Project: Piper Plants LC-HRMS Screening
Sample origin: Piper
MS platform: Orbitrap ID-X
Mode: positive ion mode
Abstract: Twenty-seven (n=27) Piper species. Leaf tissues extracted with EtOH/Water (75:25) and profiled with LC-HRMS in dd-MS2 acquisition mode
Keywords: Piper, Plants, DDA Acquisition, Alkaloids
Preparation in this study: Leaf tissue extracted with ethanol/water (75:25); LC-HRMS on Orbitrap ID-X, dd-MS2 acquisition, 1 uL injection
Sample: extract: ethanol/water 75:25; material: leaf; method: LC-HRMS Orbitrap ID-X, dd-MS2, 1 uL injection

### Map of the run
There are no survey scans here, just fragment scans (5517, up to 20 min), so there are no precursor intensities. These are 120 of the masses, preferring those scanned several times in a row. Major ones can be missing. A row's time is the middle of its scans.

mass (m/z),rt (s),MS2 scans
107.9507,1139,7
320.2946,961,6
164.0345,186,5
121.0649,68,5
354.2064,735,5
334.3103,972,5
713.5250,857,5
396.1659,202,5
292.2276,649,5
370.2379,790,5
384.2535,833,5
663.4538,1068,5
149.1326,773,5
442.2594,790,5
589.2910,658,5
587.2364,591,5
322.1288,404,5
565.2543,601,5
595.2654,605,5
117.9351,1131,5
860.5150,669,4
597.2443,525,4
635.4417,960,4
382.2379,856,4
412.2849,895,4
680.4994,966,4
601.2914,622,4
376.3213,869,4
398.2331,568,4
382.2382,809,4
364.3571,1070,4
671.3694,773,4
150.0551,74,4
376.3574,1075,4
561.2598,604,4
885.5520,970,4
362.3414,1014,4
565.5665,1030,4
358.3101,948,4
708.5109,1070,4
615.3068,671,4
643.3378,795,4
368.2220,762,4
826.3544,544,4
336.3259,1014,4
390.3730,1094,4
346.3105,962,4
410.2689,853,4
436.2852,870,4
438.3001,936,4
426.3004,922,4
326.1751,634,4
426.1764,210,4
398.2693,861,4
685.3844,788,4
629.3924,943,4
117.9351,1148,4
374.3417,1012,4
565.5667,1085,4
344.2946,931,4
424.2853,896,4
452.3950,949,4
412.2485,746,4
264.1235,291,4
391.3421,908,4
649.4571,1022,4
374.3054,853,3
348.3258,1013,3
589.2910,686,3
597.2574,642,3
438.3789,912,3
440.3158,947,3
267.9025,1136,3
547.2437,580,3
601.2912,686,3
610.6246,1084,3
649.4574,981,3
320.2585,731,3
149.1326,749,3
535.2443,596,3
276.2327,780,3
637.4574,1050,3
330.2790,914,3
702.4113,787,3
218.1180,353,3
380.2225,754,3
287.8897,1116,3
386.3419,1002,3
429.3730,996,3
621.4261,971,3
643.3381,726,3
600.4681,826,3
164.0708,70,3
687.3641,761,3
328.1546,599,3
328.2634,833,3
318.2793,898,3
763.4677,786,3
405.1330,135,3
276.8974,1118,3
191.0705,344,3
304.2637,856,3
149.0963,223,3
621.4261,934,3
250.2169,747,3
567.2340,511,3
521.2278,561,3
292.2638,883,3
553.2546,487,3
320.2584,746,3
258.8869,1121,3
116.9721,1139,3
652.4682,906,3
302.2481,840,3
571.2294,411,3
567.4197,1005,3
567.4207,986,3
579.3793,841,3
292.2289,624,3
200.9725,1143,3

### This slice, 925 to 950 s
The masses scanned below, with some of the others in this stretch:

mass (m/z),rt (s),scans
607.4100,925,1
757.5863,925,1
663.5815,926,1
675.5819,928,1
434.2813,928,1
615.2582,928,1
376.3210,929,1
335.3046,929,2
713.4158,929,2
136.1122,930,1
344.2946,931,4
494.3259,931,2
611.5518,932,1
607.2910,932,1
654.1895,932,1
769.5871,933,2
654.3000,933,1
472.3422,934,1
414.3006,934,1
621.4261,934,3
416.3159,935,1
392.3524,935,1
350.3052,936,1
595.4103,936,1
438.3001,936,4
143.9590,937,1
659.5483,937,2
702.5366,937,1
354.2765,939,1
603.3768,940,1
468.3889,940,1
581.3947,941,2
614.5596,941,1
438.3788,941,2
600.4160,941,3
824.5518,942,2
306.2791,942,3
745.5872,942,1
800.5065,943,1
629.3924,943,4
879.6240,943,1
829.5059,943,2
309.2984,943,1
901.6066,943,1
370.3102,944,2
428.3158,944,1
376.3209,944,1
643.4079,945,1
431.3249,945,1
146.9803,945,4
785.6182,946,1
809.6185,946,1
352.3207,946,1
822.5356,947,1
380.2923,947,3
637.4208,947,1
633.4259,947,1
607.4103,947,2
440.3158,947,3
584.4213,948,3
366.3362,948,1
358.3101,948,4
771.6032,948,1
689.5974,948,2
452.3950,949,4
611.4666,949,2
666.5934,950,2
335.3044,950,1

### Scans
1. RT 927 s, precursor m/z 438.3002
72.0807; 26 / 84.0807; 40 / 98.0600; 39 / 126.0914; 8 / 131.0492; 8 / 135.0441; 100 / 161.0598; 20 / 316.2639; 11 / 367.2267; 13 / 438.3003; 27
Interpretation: The ion is C28H40NO3+. Estimated probability 0.95.
Annotated peaks: 438.3003: C28H40NO3+ precursor | 367.2267: C24H31O3+ (C4H9N lost) | 316.2639: C21H34NO+ (C7H6O2 lost) | 161.0598: C10H9O2+ | 135.0441: C8H7O2+ | 131.0492: C9H7O+ | 126.0914: C7H12NO+ | 98.0600: C5H8NO+ | 84.0807: C5H10N+ | 72.0807: C4H10N+

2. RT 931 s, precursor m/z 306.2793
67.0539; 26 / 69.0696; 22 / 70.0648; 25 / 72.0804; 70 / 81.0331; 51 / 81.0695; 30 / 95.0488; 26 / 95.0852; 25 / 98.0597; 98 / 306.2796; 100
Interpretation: The ion is C20H36NO+. Estimated probability 1.00.
Annotated peaks: 306.2796: C20H36NO+ precursor | 98.0597: C5H8NO+ | 95.0852: C7H11+ | 95.0488: C6H7O+ | 81.0695: C6H9+ | 81.0331: C5H5O+ | 72.0804: C4H10N+ | 70.0648: C4H8N+ | 69.0696: C5H9+ | 67.0539: C5H7+

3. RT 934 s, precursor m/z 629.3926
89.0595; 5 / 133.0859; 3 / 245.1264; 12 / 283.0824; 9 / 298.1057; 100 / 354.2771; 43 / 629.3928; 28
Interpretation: Tentative formulas, best first: C37H54N2NaO5+ 0.11. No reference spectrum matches.

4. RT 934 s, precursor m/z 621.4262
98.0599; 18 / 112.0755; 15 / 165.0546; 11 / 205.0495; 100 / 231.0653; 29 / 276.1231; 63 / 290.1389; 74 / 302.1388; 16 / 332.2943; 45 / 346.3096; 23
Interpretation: Fragments with one fitting formula: 112.0755 C6H10NO+, 98.0599 C5H8NO+. Tentative formulas, best first: C38H57N2O5+ 0.35. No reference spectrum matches.

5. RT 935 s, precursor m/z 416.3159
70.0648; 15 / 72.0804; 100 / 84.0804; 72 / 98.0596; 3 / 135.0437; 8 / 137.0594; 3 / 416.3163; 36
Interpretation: The ion is C26H42NO3+. Estimated probability 1.00. Class: Benzodioxoles.
Annotated peaks: 416.3163: C26H42NO3+ precursor | 135.0437: C8H7O2+ | 84.0804: C5H10N+ | 72.0804: C4H10N+ | 70.0648: C4H8N+

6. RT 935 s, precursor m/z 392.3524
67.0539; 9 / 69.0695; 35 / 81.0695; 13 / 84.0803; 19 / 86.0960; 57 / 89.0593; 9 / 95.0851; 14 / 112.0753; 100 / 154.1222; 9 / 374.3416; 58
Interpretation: A weak lead: FA 20:2;O amide of piperidine, C25H45NO2, [M+H]+. Estimated probability 0.60.
Annotated peaks: 374.3416: C25H44NO+ (H2O lost) | 154.1222: C9H16NO+ | 112.0753: C6H10NO+ | 95.0851: C7H11+ | 86.0960: C5H12N+ | 84.0803: C5H10N+ | 81.0695: C6H9+ | 69.0695: C5H9+ | 67.0539: C5H7+

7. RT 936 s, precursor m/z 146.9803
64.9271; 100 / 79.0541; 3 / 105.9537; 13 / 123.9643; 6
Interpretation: Likely inorganic or metal-containing ion. A better scan would help confirm this. Estimated probability 0.78.

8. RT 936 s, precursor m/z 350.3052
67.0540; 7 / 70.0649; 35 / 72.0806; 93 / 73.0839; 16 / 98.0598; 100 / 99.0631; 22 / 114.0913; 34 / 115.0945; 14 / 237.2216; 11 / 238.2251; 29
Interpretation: C22H40NO2+; most likely C22H39NO2 as [M+H]+. No structure assigned. Estimated probability 0.92.
Annotated peaks: 237.2216: C16H29O+ (C6H11NO lost) | 114.0913: C6H12NO+ | 98.0598: C5H8NO+ | 72.0806: C4H10N+ | 70.0649: C4H8N+ | 67.0540: C5H7+

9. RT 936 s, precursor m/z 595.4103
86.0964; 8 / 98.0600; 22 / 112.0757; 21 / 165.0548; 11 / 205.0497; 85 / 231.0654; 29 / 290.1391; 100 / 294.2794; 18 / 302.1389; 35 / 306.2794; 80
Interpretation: Best ion formula, uncertain: C36H55N2O5+. Estimated probability 0.57.
Annotated peaks: 306.2794: C20H36NO+ | 302.1389: C17H20NO4+ | 294.2794: C19H36NO+ | 290.1391: C16H20NO4+ | 231.0654: C13H11O4+ | 205.0497: C11H9O4+ | 165.0548: C9H9O3+ | 112.0757: C6H10NO+ | 98.0600: C5H8NO+ | 86.0964: C5H12N+

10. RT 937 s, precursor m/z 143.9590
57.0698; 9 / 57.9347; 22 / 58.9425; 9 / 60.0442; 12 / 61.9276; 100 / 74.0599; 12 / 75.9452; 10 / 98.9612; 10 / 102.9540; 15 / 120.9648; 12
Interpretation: Likely inorganic or metal-containing ion. Estimated probability 0.80.

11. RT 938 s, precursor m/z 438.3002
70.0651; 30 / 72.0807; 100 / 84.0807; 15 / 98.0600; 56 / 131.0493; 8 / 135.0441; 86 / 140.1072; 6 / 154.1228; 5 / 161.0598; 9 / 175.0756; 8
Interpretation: Best ion formula, uncertain: C26H41NNaO3+. Another ion of the same compound would help confirm this. Estimated probability 0.79.
Annotated peaks: 175.0756: C11H11O2+ | 161.0598: C10H9O2+ | 154.1228: C9H16NO+ | 140.1072: C8H14NO+ | 135.0441: C8H7O2+ | 131.0493: C9H7O+ | 98.0600: C5H8NO+ | 84.0807: C5H10N+ | 72.0807: C4H10N+ | 70.0651: C4H8N+

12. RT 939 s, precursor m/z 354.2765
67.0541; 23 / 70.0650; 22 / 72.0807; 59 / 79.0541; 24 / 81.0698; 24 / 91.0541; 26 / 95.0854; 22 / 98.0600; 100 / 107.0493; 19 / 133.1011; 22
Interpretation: A weak lead: FA 18:3 amide of pyrrolidine, C22H37NO, [M+Na]+. Another ion of the same compound would help confirm this. Estimated probability 0.55.
Annotated peaks: 133.1011: C10H13+ | 107.0493: C7H7O+ | 98.0600: C5H8NO+ | 95.0854: C7H11+ | 91.0541: C7H7+ | 81.0698: C6H9+ | 79.0541: C6H7+ | 72.0807: C4H10N+ | 70.0650: C4H8N+ | 67.0541: C5H7+

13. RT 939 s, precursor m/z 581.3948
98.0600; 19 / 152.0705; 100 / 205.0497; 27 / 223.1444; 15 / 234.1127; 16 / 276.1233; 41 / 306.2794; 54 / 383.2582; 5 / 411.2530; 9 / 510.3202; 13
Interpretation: C35H53N2O5+; most likely C35H52N2O5 as [M+H]+. No structure assigned. Estimated probability 0.78.
Annotated peaks: 510.3202: C31H44NO5+ (C4H9N lost) | 411.2530: C26H35O4+ (C9H18N2O lost) | 383.2582: C25H35O3+ (C10H18N2O2 lost) | 306.2794: C20H36NO+ | 276.1233: C15H18NO4+ | 234.1127: C13H16NO3+ | 223.1444: C12H19N2O2+ | 205.0497: C11H9O4+ | 152.0705: C8H10NO2+ | 98.0600: C5H8NO+

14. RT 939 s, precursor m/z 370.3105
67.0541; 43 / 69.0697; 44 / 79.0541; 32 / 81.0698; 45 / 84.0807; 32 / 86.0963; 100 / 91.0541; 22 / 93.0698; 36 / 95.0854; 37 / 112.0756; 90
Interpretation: A weak lead: FA 20:5 amide of piperidine, C25H39NO, [M+H]+. Estimated probability 0.79.
Annotated peaks: 112.0756: C6H10NO+ | 95.0854: C7H11+ | 93.0698: C7H9+ | 91.0541: C7H7+ | 86.0963: C5H12N+ | 84.0807: C5H10N+ | 81.0698: C6H9+ | 79.0541: C6H7+ | 69.0697: C5H9+ | 67.0541: C5H7+

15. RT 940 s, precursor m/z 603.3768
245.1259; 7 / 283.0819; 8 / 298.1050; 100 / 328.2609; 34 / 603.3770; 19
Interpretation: Appears at about the same time as scan 13, and together they fit one molecule, C35H52N2O5, as [M+H]+ there and [M+Na]+ here. The ion is then C35H52N2NaO5+.
Annotated peaks: 603.3770: C35H52N2NaO5+ precursor | 328.2609: C20H35NNaO+ | 298.1050: C15H17NNaO4+ | 245.1259: C12H18N2NaO2+

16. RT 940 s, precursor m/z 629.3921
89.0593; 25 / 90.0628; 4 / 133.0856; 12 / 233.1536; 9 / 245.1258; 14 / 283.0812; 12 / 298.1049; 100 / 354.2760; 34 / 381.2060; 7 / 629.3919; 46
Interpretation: Fragments with one fitting formula: 133.0856 C6H13O3+, 89.0593 C4H9O2+. Often a marker: 89.0593 (polyethylene glycol unit); isomers are possible. No formula scored well. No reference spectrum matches.

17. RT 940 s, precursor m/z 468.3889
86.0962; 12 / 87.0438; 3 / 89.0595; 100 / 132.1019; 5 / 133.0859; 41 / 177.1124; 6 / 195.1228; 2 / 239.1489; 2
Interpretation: C24H54NO7+; most likely C24H50O7 as [M+NH4]+. No structure assigned. Estimated probability 0.87.
Ranked candidates for C24H50O7 [M+NH4]+: Hexaethylene glycol monododecyl ether, CCCCCCCCCCCCOCCOCCOCCOCCOCCOCCO: 9% | CCCCCCCCCCC(C)OCCOCCOCCOCCOCCOCCO (in silico): 5% | CCCCCCCC(CCCC)OCCOCCOCCOCCOCCOCCO: 4% | something else: 82%

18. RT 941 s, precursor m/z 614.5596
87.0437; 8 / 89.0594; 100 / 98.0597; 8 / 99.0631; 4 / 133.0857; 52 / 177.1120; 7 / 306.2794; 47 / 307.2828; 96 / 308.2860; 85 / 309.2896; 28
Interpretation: Fragments with one fitting formula: 133.0857 C6H13O3+, 98.0597 C5H8NO+, 89.0594 C4H9O2+, 87.0437 C4H7O2+. Often a marker: 133.0857 (polyethylene glycol unit), 89.0594 (polyethylene glycol unit); isomers are possible. No formula scored well. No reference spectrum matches.

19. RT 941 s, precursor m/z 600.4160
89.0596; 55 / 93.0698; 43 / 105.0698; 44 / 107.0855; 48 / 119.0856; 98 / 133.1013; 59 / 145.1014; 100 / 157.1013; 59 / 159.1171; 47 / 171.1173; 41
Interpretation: Fragments with one fitting formula: 171.1173 C13H15+, 159.1171 C12H15+, 157.1013 C12H13+, 145.1014 C11H13+, 133.1013 C10H13+, 119.0856 C9H11+, 107.0855 C8H11+, 105.0698 C8H9+, 93.0698 C7H9+, 89.0596 C4H9O2+. Often a marker: 89.0596 (polyethylene glycol unit); isomers are possible. No formula scored well. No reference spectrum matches.

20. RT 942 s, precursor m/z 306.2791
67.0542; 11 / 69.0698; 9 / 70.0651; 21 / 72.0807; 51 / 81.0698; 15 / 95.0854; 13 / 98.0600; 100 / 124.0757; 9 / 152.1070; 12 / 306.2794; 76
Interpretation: The ion is C20H36NO+. Estimated probability 1.00.
Annotated peaks: 306.2794: C20H36NO+ precursor | 152.1070: C9H14NO+ (C11H22 lost) | 124.0757: C7H10NO+ (C13H26 lost) | 98.0600: C5H8NO+ | 95.0854: C7H11+ | 81.0698: C6H9+ | 72.0807: C4H10N+ | 70.0651: C4H8N+ | 69.0698: C5H9+ | 67.0542: C5H7+

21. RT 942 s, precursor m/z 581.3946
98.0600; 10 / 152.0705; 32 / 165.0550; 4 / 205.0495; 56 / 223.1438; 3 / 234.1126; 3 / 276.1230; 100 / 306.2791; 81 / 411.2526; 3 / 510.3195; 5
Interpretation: C35H53N2O5+; most likely C35H52N2O5 as [M+H]+. No structure assigned. Estimated probability 0.81.
Annotated peaks: 510.3195: C31H44NO5+ (C4H9N lost) | 306.2791: C20H36NO+ | 276.1230: C15H18NO4+ | 205.0495: C11H9O4+ | 152.0705: C8H10NO2+ | 98.0600: C5H8NO+

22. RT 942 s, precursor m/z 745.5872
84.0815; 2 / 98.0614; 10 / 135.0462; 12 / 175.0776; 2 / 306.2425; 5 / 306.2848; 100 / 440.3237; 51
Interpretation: Best ion formula, uncertain: C41H82N2O7P+. Much of the strong signal is not assigned to this ion.

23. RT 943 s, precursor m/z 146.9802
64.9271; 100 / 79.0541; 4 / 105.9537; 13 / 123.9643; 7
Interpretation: Likely inorganic or metal-containing ion. A better scan would help confirm this. Estimated probability 0.68.

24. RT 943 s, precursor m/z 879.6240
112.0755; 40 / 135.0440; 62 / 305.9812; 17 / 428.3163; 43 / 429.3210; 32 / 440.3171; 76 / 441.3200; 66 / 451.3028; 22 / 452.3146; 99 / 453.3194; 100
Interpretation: C56H83N2O6+; most likely C28H41NO3 as [2M+H]+. No structure assigned. Another ion of the same compound would help confirm this. Estimated probability 0.77.
Annotated peaks: 453.3194: C26H45O6+ | 452.3146: C29H42NO3+ | 441.3200: C25H45O6+ | 440.3171: C28H42NO3+ | 429.3210: C24H45O6+ | 428.3163: C27H42NO3+ | 135.0440: C8H7O2+ | 112.0755: C6H10NO+

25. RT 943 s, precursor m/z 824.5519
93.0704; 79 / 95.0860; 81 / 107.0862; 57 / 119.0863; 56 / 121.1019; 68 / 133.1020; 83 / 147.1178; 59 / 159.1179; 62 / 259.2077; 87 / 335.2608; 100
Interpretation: Fragments with one fitting formula: 95.0860 C7H11+, 93.0704 C7H9+. No formula scored well. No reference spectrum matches.

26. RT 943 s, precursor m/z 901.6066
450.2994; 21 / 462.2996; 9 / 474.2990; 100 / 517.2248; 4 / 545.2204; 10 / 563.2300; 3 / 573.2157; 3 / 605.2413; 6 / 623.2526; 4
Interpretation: Appears at about the same time as scan 24, and the two masses fit one molecule, C28H41NO3, as [2M+H]+ there and [2M+Na]+ here. So this ion is probably C56H82N2NaO6+.
Annotated peaks: 462.2996: C30H40NO3+ | 450.2994: C29H40NO3+

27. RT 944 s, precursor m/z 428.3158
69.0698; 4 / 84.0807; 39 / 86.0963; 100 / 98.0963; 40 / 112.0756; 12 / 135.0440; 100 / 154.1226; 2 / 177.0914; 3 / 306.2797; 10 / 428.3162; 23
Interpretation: The ion is C27H42NO3+. Estimated probability 1.00. Class: Benzodioxoles.
Annotated peaks: 428.3162: C27H42NO3+ precursor | 306.2797: C20H36NO+ (C7H6O2 lost) | 135.0440: C8H7O2+ | 112.0756: C6H10NO+ | 98.0963: C6H12N+ | 86.0963: C5H12N+ | 84.0807: C5H10N+ | 69.0698: C5H9+

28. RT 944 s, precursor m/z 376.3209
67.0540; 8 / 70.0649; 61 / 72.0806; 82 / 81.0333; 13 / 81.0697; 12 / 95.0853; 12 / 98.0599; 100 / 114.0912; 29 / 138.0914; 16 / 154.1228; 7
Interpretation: The ion is C24H42NO2+. Estimated probability 0.99.
Annotated peaks: 154.1228: C9H16NO+ | 138.0914: C8H12NO+ | 114.0912: C6H12NO+ | 98.0599: C5H8NO+ | 95.0853: C7H11+ | 81.0697: C6H9+ | 81.0333: C5H5O+ | 72.0806: C4H10N+ | 70.0649: C4H8N+ | 67.0540: C5H7+

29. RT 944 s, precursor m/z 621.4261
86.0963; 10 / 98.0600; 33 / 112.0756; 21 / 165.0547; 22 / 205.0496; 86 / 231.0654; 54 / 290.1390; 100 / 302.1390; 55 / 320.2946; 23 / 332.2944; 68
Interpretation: Fragments with one fitting formula: 112.0756 C6H10NO+, 98.0600 C5H8NO+, 86.0963 C5H12N+. Tentative formulas, best first: C38H57N2O5+ 0.34. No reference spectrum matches.

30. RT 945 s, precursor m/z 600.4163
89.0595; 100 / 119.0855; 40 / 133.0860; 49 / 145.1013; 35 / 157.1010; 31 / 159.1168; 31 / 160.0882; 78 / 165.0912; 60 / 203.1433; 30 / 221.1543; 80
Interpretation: Fragments with one fitting formula: 165.0912 C10H13O2+, 159.1168 C12H15+, 157.1010 C12H13+, 145.1013 C11H13+, 133.0860 C6H13O3+, 119.0855 C9H11+, 89.0595 C4H9O2+. Often a marker: 133.0860 (polyethylene glycol unit), 89.0595 (polyethylene glycol unit); isomers are possible. No formula scored well. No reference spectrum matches.

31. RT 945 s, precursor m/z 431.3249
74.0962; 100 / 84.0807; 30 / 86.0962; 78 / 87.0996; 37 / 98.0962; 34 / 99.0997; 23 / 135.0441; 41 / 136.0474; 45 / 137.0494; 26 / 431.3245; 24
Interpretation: Fragments with one fitting formula: 98.0962 C6H12N+, 86.0962 C5H12N+, 84.0807 C5H10N+, 74.0962 C4H12N+. Often a marker: 86.0962 (leucine or isoleucine immonium), 84.0807 (lysine or pipecolate immonium); isomers are possible. No formula scored well. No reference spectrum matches.

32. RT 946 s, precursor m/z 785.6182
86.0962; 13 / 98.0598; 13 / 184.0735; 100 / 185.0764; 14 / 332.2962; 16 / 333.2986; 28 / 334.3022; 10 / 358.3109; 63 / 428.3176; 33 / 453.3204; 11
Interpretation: Probably PC O-36:4, C44H82NO7P, as [M+NH4]+. Estimated probability 0.75.
Annotated peaks: 358.3109: C24H40NO+ | 333.2986: C19H41O4+ | 184.0735: C5H15NO4P+ | 98.0598: C5H8NO+ | 86.0962: C5H12N+

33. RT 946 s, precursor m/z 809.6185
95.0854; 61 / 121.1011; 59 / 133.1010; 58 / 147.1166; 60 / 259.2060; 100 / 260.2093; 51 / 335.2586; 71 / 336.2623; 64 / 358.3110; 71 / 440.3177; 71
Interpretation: Fragments with one fitting formula: 147.1166 C11H15+, 133.1010 C10H13+, 121.1011 C9H13+, 95.0854 C7H11+. No formula scored well. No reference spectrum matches.

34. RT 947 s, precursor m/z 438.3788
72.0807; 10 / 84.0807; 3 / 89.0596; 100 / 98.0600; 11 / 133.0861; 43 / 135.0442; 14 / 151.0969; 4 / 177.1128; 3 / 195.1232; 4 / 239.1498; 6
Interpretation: Fragments with one fitting formula: 133.0861 C6H13O3+, 98.0600 C5H8NO+, 89.0596 C4H9O2+, 72.0807 C4H10N+. Often a marker: 133.0861 (polyethylene glycol unit), 89.0596 (polyethylene glycol unit); isomers are possible. No formula scored well. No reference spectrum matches.

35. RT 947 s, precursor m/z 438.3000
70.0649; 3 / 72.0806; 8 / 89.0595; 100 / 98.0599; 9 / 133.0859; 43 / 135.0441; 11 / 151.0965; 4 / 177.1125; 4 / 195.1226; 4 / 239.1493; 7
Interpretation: Best ion formula, uncertain: C28H40NO3+. Estimated probability 0.62.
Annotated peaks: 135.0441: C8H7O2+ | 98.0599: C5H8NO+ | 72.0806: C4H10N+

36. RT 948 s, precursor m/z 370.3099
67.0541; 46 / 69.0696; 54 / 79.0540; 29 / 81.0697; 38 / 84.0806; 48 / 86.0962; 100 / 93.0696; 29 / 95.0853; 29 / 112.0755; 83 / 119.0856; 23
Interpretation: The ion is C25H40NO+. Estimated probability 0.99.
Annotated peaks: 119.0856: C9H11+ | 112.0755: C6H10NO+ | 95.0853: C7H11+ | 93.0696: C7H9+ | 86.0962: C5H12N+ | 84.0806: C5H10N+ | 81.0697: C6H9+ | 79.0540: C6H7+ | 69.0696: C5H9+ | 67.0541: C5H7+

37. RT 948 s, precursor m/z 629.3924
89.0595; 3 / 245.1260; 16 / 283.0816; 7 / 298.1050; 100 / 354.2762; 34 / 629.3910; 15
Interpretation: Tentative formulas, best first: C37H54N2NaO5+ 0.08. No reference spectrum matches.

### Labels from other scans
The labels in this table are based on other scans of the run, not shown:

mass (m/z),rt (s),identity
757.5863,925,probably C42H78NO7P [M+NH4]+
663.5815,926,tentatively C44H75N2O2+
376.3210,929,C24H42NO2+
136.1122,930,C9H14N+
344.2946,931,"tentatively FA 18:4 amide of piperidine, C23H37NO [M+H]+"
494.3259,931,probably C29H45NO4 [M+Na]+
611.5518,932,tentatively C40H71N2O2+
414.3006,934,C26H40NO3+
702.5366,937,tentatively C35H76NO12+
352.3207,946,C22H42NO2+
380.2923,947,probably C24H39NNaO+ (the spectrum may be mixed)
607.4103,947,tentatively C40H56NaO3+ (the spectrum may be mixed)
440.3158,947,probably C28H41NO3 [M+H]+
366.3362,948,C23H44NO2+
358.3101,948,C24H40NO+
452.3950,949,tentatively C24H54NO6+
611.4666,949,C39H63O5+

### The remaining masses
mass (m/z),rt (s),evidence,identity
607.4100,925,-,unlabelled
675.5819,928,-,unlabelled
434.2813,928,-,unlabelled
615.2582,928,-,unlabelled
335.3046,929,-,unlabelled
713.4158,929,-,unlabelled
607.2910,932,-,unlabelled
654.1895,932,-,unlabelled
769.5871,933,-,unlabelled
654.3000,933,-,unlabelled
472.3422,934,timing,probably [M+H]+ of the molecule that gives 494.3259 (C29H45NO4)
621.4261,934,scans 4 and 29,unlabelled
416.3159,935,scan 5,C26H42NO3+
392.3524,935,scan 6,"tentatively FA 20:2;O amide of piperidine, C25H45NO2 [M+H]+"
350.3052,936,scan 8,probably C22H39NO2 [M+H]+
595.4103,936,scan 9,tentatively C36H55N2O5+
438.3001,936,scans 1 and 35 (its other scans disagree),C28H40NO3+
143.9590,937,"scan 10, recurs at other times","probably an inorganic or metal-containing ion (perhaps background, or a peak's tail)"
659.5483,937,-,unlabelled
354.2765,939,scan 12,"tentatively FA 18:3 amide of pyrrolidine, C22H37NO [M+Na]+"
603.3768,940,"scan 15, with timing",probably [M+Na]+ of the molecule that gives 581.3947 (C35H52N2O5)
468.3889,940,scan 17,probably C24H50O7 [M+NH4]+
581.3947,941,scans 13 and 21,probably C35H52N2O5 [M+H]+
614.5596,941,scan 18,unlabelled
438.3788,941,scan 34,unlabelled
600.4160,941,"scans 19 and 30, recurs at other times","unlabelled (perhaps background, or a peak's tail)"
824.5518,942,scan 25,unlabelled
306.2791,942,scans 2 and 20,C20H36NO+
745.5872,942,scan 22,tentatively C41H82N2O7P+ (the spectrum may be mixed)
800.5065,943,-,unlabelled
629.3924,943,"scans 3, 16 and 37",unlabelled
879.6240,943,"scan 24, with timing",probably [2M+H]+ of the molecule that gives 440.3158 (C28H41NO3)
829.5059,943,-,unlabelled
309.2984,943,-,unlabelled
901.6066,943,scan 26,probably C28H41NO3 [2M+Na]+
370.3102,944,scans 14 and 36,"tentatively FA 20:5 amide of piperidine, C25H39NO [M+H]+"
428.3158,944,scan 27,C27H42NO3+
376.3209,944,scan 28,C24H42NO2+
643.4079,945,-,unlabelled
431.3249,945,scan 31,unlabelled
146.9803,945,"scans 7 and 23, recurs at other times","probably an inorganic or metal-containing ion (perhaps background, or a peak's tail)"
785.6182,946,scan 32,"likely PC O-36:4, C44H82NO7P [M+NH4]+"
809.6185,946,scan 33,unlabelled
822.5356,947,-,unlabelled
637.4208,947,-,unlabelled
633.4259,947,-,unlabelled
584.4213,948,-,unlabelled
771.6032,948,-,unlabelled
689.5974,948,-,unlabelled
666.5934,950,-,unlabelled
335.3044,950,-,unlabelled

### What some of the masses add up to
- At 931 s, 2 masses probably come from one molecule, C29H45NO4: 494.3259 [M+Na]+ and 472.3422 [M+H]+.
- At 941 s, 2 masses probably come from one molecule, C35H52N2O5: 581.3947 [M+H]+ and 603.3768 [M+Na]+.
- At 947 s, 2 masses probably come from one molecule, C28H41NO3: 440.3158 [M+H]+ and 879.6240 [2M+H]+.